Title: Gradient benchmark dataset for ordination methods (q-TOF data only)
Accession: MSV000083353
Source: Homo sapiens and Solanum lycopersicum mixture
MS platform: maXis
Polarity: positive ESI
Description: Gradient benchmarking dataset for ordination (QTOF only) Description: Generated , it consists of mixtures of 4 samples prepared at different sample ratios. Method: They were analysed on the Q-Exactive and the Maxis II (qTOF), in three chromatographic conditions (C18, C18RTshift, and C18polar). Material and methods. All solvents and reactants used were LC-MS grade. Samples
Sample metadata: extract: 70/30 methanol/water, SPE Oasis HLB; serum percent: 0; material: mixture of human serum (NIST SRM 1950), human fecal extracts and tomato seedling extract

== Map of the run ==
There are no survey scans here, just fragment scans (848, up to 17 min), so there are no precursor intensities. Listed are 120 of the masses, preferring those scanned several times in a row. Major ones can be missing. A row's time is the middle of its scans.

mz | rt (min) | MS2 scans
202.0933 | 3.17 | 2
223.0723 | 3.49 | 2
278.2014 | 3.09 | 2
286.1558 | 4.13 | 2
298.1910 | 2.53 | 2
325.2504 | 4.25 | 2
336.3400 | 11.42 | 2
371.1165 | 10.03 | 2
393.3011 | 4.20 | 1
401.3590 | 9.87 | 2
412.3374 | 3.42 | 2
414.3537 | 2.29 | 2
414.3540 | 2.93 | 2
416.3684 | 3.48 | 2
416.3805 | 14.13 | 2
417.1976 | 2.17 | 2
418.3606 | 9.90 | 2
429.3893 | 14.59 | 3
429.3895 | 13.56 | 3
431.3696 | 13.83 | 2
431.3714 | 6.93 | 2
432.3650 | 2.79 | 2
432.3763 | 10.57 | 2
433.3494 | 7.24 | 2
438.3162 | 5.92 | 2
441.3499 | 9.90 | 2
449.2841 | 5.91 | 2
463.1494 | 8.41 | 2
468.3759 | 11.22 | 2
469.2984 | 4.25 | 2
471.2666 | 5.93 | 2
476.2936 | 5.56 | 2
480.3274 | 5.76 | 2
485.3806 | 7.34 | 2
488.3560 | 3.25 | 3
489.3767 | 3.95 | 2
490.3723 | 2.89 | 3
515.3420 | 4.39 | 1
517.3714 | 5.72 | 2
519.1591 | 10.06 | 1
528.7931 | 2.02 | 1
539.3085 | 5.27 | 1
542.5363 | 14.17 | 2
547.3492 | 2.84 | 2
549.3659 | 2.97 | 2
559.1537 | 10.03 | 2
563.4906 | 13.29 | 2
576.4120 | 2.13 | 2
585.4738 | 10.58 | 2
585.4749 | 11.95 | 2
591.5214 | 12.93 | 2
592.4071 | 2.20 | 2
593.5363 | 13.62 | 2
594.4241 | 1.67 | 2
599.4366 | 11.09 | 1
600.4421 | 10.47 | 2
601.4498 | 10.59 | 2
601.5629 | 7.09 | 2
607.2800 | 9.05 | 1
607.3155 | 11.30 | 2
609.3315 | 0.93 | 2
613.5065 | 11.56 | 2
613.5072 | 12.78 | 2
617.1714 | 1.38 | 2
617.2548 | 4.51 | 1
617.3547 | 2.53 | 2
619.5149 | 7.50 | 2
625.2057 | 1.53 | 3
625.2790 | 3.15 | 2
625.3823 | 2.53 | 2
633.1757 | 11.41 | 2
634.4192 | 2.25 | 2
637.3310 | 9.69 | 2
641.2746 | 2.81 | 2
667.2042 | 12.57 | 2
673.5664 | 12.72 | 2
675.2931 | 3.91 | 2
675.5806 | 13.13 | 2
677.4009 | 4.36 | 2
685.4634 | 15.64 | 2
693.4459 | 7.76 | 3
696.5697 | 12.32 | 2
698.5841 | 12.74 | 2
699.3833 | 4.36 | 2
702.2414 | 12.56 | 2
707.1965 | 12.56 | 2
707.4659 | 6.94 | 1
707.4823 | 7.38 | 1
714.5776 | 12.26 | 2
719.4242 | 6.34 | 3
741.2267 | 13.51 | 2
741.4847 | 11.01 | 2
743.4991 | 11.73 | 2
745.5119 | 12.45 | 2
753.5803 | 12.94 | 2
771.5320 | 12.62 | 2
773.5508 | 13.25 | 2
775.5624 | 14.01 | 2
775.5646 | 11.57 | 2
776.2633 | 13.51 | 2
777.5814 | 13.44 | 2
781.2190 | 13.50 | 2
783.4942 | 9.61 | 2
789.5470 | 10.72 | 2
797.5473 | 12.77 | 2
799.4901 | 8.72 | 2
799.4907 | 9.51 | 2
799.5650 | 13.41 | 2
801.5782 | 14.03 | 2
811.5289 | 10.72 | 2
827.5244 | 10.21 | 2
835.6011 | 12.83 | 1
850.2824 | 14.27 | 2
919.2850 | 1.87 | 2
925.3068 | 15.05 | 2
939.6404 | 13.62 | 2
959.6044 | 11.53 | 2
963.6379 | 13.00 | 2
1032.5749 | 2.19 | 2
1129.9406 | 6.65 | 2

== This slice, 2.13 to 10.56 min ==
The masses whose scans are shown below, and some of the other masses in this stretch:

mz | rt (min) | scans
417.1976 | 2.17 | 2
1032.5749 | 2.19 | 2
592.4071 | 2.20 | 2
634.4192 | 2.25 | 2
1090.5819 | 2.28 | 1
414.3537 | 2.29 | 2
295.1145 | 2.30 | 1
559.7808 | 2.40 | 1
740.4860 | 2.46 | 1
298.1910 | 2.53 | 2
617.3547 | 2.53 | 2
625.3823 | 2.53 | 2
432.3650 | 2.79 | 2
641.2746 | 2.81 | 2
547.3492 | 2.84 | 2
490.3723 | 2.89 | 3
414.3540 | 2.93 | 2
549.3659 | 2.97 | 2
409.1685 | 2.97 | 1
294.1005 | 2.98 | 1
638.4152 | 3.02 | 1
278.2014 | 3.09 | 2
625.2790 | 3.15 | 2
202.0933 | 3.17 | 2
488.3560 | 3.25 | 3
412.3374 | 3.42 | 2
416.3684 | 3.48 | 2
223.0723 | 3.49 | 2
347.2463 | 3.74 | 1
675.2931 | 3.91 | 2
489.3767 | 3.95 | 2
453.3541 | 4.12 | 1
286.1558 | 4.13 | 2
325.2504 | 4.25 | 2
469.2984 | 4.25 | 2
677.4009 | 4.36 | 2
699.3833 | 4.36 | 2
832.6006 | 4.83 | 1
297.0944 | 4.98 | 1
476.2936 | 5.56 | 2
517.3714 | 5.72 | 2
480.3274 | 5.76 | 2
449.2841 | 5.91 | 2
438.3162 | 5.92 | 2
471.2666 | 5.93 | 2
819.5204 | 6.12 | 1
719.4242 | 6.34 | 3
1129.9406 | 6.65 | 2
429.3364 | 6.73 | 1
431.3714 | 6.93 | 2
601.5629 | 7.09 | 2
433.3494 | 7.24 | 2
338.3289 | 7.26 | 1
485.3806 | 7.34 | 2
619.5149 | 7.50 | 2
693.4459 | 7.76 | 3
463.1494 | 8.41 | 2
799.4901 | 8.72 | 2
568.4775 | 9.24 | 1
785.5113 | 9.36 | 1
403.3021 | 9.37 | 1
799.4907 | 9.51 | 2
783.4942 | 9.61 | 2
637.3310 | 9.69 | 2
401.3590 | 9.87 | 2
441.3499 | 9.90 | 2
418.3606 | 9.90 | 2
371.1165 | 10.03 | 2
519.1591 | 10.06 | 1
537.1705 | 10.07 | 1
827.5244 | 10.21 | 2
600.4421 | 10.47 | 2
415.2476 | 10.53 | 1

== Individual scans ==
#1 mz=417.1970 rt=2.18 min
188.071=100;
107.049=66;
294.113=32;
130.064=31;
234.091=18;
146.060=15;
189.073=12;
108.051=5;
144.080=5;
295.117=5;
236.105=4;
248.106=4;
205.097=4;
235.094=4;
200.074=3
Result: Best ion formula, uncertain: C21H29N4O3S+. This ion alone may not settle the call.
Peak assignments:
- 107.049: C7H7O+
- 130.064: C9H8N+
- 144.080: C10H10N+
- 146.060: C9H8NO+
- 188.071: C11H10NO2+

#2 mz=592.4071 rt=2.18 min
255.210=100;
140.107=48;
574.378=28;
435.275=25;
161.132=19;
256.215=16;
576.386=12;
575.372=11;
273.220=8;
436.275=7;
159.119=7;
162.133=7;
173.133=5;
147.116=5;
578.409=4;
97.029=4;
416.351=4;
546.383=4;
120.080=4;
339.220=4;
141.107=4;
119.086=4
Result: Best ion formula, uncertain: C30H58NO10+. The call may need more than this one scan.
Peak assignments:
- 97.029: C5H5O2+
- 147.116: C11H15+
- 161.132: C12H17+
- 173.133: C13H17+
- 255.210: C19H27+
- 273.220: C19H29O+
- 416.351: C27H46NO2+
- 575.372: C30H55O10+ loss of NH3

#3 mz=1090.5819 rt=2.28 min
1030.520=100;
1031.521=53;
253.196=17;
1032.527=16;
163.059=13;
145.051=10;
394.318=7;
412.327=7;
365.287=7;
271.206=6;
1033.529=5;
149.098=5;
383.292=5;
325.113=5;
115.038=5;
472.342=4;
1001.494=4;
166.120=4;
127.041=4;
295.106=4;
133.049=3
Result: Best ion formula, uncertain: C55H89NNaO19+.
Peak assignments:
- 145.051: C6H9O4+
- 149.098: C10H13O+
- 163.059: C6H11O5+
- 253.196: C19H25+
- 271.206: C19H27O+
- 394.318: C20H44NO6+
- 1031.521: C52H80NaO19+ loss of C3H9N

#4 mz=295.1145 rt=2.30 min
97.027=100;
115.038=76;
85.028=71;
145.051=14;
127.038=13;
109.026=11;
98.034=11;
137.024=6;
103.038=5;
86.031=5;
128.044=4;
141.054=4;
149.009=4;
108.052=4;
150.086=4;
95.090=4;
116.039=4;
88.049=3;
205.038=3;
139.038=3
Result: Best ion formula, uncertain: C10H19N2O8+.
Peak assignments:
- 85.028: C4H5O2+
- 97.027: C5H5O2+
- 103.038: C4H7O3+
- 115.038: C5H7O3+
- 127.038: C6H7O3+
- 137.024: C7H5O3+
- 145.051: C6H9O4+
Chance of each structure for C10H15NO8 [M+NH4]+:
- O=C1CCC(=O)N1OC1OC(CO)C(O)C(O)C1O 0.40
- N#CC(CC(=O)O)OC1OC(CO)C(O)C(O)C1O (in silico) 0.05
- something else 0.55

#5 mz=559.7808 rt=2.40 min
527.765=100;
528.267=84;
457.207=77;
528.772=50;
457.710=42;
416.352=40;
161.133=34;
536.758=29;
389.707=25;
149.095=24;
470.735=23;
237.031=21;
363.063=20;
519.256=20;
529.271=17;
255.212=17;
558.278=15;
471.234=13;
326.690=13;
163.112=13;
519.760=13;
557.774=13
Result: Best ion formula, uncertain: C12H14Br3NNaO4S2+. Much of the strong signal is not assigned to this ion.

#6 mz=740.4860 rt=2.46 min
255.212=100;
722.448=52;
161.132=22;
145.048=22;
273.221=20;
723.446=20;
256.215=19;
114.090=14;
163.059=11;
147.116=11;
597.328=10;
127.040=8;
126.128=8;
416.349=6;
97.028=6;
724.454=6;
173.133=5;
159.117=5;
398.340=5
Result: Best ion formula, uncertain: C40H70NO11+.
Peak assignments:
- 97.028: C5H5O2+
- 114.090: C6H12NO+
- 126.128: C8H16N+
- 127.040: C6H7O3+
- 145.048: C6H9O4+
- 147.116: C11H15+
- 159.117: C12H15+
- 161.132: C12H17+
- 163.059: C6H11O5+
- 173.133: C13H17+
- 255.212: C19H27+
- 273.221: C19H29O+
- 398.340: C27H44NO+
- 597.328: C31H49O11+

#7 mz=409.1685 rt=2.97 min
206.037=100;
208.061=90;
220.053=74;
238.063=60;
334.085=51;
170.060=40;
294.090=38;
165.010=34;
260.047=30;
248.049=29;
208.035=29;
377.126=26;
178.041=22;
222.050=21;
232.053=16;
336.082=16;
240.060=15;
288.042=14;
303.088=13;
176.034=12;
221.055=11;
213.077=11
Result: Reads as metal adduct ion.

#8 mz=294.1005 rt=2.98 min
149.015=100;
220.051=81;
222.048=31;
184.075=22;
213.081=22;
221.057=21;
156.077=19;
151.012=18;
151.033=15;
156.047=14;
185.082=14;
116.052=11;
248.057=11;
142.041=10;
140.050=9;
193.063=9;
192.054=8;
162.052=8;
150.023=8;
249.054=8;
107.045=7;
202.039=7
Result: Best ion formula, uncertain: C14H17ClN3O2+.
Peak assignments:
- 140.050: C10H6N+
- 149.015: C9H6Cl+
- 156.077: C6H10N3O2+
- 184.075: C12H10NO+
- 192.054: C6H11ClN3O2+
- 202.039: C7H9ClN3O2+ loss of C7H8
- 213.081: C10H14ClN2O+ loss of C4H3NO
- 220.051: C12H11ClNO+ loss of C2H6N2O
- 248.057: C12H11ClN3O+ loss of C2H6O

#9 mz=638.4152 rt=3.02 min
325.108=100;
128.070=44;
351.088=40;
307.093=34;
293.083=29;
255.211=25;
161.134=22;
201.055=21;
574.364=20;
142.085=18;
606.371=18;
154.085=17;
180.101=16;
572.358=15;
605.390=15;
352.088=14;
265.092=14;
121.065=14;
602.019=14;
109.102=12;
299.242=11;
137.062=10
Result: Best ion formula, uncertain: C35H58NO9+. The selected precursor is its M+2 isotope peak.

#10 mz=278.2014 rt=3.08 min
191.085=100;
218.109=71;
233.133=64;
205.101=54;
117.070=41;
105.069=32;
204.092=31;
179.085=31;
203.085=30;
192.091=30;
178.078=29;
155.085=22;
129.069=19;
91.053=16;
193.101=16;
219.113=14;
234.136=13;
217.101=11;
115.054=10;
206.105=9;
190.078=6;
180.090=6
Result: Probably not a sample metabolite as such: calcium adduct ion, CaC12H32NO3+.

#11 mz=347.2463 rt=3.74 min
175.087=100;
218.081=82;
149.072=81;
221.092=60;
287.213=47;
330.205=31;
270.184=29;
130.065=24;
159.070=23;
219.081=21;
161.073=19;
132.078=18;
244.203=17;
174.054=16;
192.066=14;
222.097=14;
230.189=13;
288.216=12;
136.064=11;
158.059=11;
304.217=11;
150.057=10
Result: Probably not a sample metabolite as such: calcium adduct ion, CaC15H37N3O3+.

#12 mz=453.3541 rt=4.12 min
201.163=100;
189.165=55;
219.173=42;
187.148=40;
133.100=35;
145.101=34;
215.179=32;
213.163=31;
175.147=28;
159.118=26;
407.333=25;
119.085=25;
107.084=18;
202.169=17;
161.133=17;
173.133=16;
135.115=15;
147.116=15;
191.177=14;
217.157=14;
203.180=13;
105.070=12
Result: [M+H]+ of C27H48O5; a weak lead is 5beta-cholestane-3alpha,7alpha,12alpha,24,26-pentol, CC(CO)C(O)CCC(C)C1CCC2C3C(O)CC4CC(O)CCC4(C)C3CC(O)C12C or something close to it. Likely class: Steroids and steroid derivatives.
Peak assignments:
- 105.070: C8H9+
- 107.084: C8H11+
- 119.085: C9H11+
- 133.100: C10H13+
- 135.115: C10H15+
- 145.101: C11H13+
- 147.116: C11H15+
- 159.118: C12H15+
- 161.133: C12H17+
- 173.133: C13H17+
- 175.147: C13H19+
- 187.148: C14H19+
- 189.165: C14H21+
- 191.177: C14H23+
- 201.163: C15H21+
- 203.180: C15H23+
- 213.163: C16H21+
- 215.179: C16H23+
- 217.157: C15H21O+
- 219.173: C15H23O+

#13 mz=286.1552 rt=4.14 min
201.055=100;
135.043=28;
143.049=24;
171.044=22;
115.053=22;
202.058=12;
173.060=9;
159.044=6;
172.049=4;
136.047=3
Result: Best ion formula, uncertain: C16H20N3O2+.
Peak assignments:
- 115.053: C9H7+
- 135.043: C8H7O2+
- 143.049: C10H7O+
- 159.044: C10H7O2+
- 171.044: C11H7O2+
- 173.060: C11H9O2+

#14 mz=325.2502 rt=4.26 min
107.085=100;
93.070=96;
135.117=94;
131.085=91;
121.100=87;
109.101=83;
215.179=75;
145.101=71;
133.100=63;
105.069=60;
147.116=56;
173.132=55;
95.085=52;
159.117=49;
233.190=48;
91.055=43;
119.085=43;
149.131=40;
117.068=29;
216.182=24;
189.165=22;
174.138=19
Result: Best ion formula, uncertain: C21H34NaO+. This ion alone may not settle the call.
Peak assignments:
- 91.055: C7H7+
- 93.070: C7H9+
- 109.101: C8H13+
- 131.085: C10H11+
- 135.117: C10H15+
- 145.101: C11H13+
- 159.117: C12H15+
- 189.165: C14H21+

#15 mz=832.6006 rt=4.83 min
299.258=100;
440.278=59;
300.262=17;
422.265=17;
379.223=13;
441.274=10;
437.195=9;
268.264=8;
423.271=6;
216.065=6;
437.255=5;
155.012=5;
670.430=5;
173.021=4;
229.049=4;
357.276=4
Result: Best ion formula, uncertain: C45H87NO10P+.
Peak assignments:
- 268.264: C17H34NO+
- 299.258: C18H35O3+
- 357.276: C24H37O2+
- 437.255: C24H37O7+

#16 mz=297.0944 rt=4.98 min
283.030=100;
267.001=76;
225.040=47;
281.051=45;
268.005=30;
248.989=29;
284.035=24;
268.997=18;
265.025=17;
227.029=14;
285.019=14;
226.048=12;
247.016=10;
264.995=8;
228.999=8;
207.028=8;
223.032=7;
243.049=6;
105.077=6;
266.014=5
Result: Reads as siloxane background ion.

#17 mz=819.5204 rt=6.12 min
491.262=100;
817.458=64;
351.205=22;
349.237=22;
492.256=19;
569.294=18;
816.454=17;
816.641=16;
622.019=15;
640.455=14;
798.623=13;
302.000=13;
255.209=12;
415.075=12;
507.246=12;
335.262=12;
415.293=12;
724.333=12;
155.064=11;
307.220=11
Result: Best ion formula, uncertain: C48H76KO8+. This ion alone may not settle the call.
Peak assignments:
- 255.209: C19H27+
- 335.262: C21H35O3+
- 349.237: C21H33O4+
- 415.293: C25H44KO2+
- 491.262: C27H39O8+
- 507.246: C29H40KO5+

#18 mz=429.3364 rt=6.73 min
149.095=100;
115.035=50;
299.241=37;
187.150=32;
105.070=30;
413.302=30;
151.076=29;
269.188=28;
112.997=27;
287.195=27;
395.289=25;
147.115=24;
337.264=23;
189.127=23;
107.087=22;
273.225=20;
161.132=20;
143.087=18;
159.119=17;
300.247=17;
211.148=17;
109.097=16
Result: Best ion formula, uncertain: C28H45O3+.
Peak assignments:
- 105.070: C8H9+
- 107.087: C8H11+
- 143.087: C11H11+
- 147.115: C11H15+
- 149.095: C10H13O+
- 151.076: C9H11O2+
- 161.132: C12H17+
- 187.150: C14H19+
- 189.127: C13H17O+
- 211.148: C16H19+
- 269.188: C19H25O+
- 413.302: C27H41O3+ loss of CH4

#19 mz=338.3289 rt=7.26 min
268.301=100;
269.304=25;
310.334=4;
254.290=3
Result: Best ion formula, uncertain: C19H40N5+.

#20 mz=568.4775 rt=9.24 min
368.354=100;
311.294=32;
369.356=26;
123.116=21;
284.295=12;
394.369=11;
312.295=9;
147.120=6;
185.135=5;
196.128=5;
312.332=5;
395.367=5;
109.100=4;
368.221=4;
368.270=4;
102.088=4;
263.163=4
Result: Best ion formula, uncertain: C30H66NO8+. The call may need more than this one scan.

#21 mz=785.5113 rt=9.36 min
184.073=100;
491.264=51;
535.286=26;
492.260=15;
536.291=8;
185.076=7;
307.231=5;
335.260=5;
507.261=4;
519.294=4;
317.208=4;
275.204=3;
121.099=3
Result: A weak lead: PS 35:5, C41H70NO10P, [M+NH4]+.
Peak assignments:
- 184.073: C5H15NO4P+

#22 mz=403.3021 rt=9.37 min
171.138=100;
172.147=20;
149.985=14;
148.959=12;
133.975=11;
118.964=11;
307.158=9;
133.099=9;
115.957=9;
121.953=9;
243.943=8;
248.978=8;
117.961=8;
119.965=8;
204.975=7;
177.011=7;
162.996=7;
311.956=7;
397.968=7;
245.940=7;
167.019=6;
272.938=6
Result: [M+H]+ of C22H42O6; a weak lead is Triethylene glycol bis(2-ethylhexanoate), CCCCC(CC)C(=O)OCCOCCOCCOC(=O)C(CC)CCCC or something close to it. A better scan would help confirm this.
Peak assignments:
- 133.099: C10H13+
- 171.138: C10H19O2+
Chance of each structure for C22H42O6 [M+H]+:
- Triethylene glycol bis(2-ethylhexanoate), CCCCC(CC)C(=O)OCCOCCOCCOC(=O)C(CC)CCCC 0.27
- 2-[2-(2-octanoyloxyethoxy)ethoxy]ethyl octanoate, CCCCCCCC(=O)OCCOCCOCCOC(=O)CCCCCCC 0.03
- something else 0.70

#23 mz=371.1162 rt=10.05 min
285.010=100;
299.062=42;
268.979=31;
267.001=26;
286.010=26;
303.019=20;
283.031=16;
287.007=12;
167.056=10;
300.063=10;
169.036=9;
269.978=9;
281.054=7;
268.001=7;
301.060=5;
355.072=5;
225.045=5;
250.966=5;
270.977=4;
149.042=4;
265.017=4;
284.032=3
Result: Reads as siloxane background ion.

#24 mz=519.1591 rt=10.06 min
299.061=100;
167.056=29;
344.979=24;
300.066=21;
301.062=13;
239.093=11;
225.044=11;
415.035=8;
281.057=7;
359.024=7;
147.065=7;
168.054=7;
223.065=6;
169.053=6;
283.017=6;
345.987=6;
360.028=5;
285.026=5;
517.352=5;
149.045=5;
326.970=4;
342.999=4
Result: Reads as siloxane background ion.

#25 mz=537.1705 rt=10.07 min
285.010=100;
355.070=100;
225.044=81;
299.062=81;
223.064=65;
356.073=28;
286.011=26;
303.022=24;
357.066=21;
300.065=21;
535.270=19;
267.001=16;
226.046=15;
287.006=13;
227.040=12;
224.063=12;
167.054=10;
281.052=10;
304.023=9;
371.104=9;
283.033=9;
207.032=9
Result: Reads as siloxane background ion.

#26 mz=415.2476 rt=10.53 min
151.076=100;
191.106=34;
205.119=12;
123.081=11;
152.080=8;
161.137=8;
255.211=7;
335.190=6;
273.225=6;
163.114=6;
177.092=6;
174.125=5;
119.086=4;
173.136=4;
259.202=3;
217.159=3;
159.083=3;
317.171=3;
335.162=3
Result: Best ion formula, uncertain: C25H35O5+.
Peak assignments:
- 119.086: C9H11+
- 123.081: C8H11O+
- 151.076: C9H11O2+
- 177.092: C11H13O2+
- 191.106: C12H15O2+
- 255.211: C19H27+

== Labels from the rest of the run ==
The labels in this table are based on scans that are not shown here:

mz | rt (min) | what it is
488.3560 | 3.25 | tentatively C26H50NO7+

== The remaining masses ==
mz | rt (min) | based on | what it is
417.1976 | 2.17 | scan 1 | tentatively C21H29N4O3S+
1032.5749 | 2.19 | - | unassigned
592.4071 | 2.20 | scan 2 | tentatively C30H58NO10+
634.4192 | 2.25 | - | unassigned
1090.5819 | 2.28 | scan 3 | tentatively C55H89NNaO19+
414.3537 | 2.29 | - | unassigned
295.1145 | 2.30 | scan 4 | tentatively C10H19N2O8+
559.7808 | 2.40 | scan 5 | tentatively C12H14Br3NNaO4S2+ (the spectrum may be mixed)
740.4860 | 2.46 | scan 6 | tentatively C40H70NO11+
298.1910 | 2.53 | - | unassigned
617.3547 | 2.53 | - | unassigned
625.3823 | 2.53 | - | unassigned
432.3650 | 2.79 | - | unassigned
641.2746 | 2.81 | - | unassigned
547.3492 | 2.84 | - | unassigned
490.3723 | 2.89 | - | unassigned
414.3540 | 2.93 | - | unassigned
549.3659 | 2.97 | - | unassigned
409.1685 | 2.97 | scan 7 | probably a metal adduct ion
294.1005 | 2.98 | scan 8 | tentatively C14H17ClN3O2+
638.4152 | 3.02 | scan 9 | perhaps an isotope peak of C35H58NO9+
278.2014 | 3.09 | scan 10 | probably a calcium adduct ion
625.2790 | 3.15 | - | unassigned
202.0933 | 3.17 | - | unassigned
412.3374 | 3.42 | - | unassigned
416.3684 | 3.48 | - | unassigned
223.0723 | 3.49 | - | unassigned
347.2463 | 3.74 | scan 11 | probably a calcium adduct ion
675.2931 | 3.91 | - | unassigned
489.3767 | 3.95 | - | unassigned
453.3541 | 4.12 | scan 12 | tentatively 5beta-cholestane-3alpha,7alpha,12alpha,24,26-pentol or an isomer, C27H48O5 [M+H]+
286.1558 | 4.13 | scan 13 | tentatively C16H20N3O2+
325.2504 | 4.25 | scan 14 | tentatively C21H34NaO+
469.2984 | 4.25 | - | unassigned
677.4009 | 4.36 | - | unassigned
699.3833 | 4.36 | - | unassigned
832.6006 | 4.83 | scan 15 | tentatively C45H87NO10P+
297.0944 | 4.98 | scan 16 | probably a siloxane background ion
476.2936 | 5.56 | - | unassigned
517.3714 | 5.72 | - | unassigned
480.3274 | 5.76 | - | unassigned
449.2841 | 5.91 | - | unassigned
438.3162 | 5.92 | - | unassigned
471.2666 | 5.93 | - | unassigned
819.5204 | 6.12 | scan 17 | tentatively C48H76KO8+
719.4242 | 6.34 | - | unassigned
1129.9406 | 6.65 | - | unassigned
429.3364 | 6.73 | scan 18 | tentatively C28H45O3+
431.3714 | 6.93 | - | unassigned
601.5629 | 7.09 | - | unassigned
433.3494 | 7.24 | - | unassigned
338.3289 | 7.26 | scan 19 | tentatively C19H40N5+
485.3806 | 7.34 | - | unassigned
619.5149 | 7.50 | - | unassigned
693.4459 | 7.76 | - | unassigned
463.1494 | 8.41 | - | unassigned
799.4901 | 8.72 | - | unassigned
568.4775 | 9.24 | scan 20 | tentatively C30H66NO8+
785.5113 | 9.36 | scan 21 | tentatively PS 35:5, C41H70NO10P [M+NH4]+
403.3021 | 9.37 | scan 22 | tentatively Triethylene glycol bis(2-ethylhexanoate) or an isomer, C22H42O6 [M+H]+, usually a lab contaminant
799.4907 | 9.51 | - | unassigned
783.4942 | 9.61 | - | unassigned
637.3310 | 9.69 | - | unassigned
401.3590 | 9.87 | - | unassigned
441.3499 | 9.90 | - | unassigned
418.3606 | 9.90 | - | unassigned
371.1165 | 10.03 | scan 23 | probably a siloxane background ion
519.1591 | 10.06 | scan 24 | probably a siloxane background ion
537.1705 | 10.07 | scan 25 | probably a siloxane background ion
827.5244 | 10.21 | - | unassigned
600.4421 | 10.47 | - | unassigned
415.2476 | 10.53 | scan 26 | tentatively C25H35O5+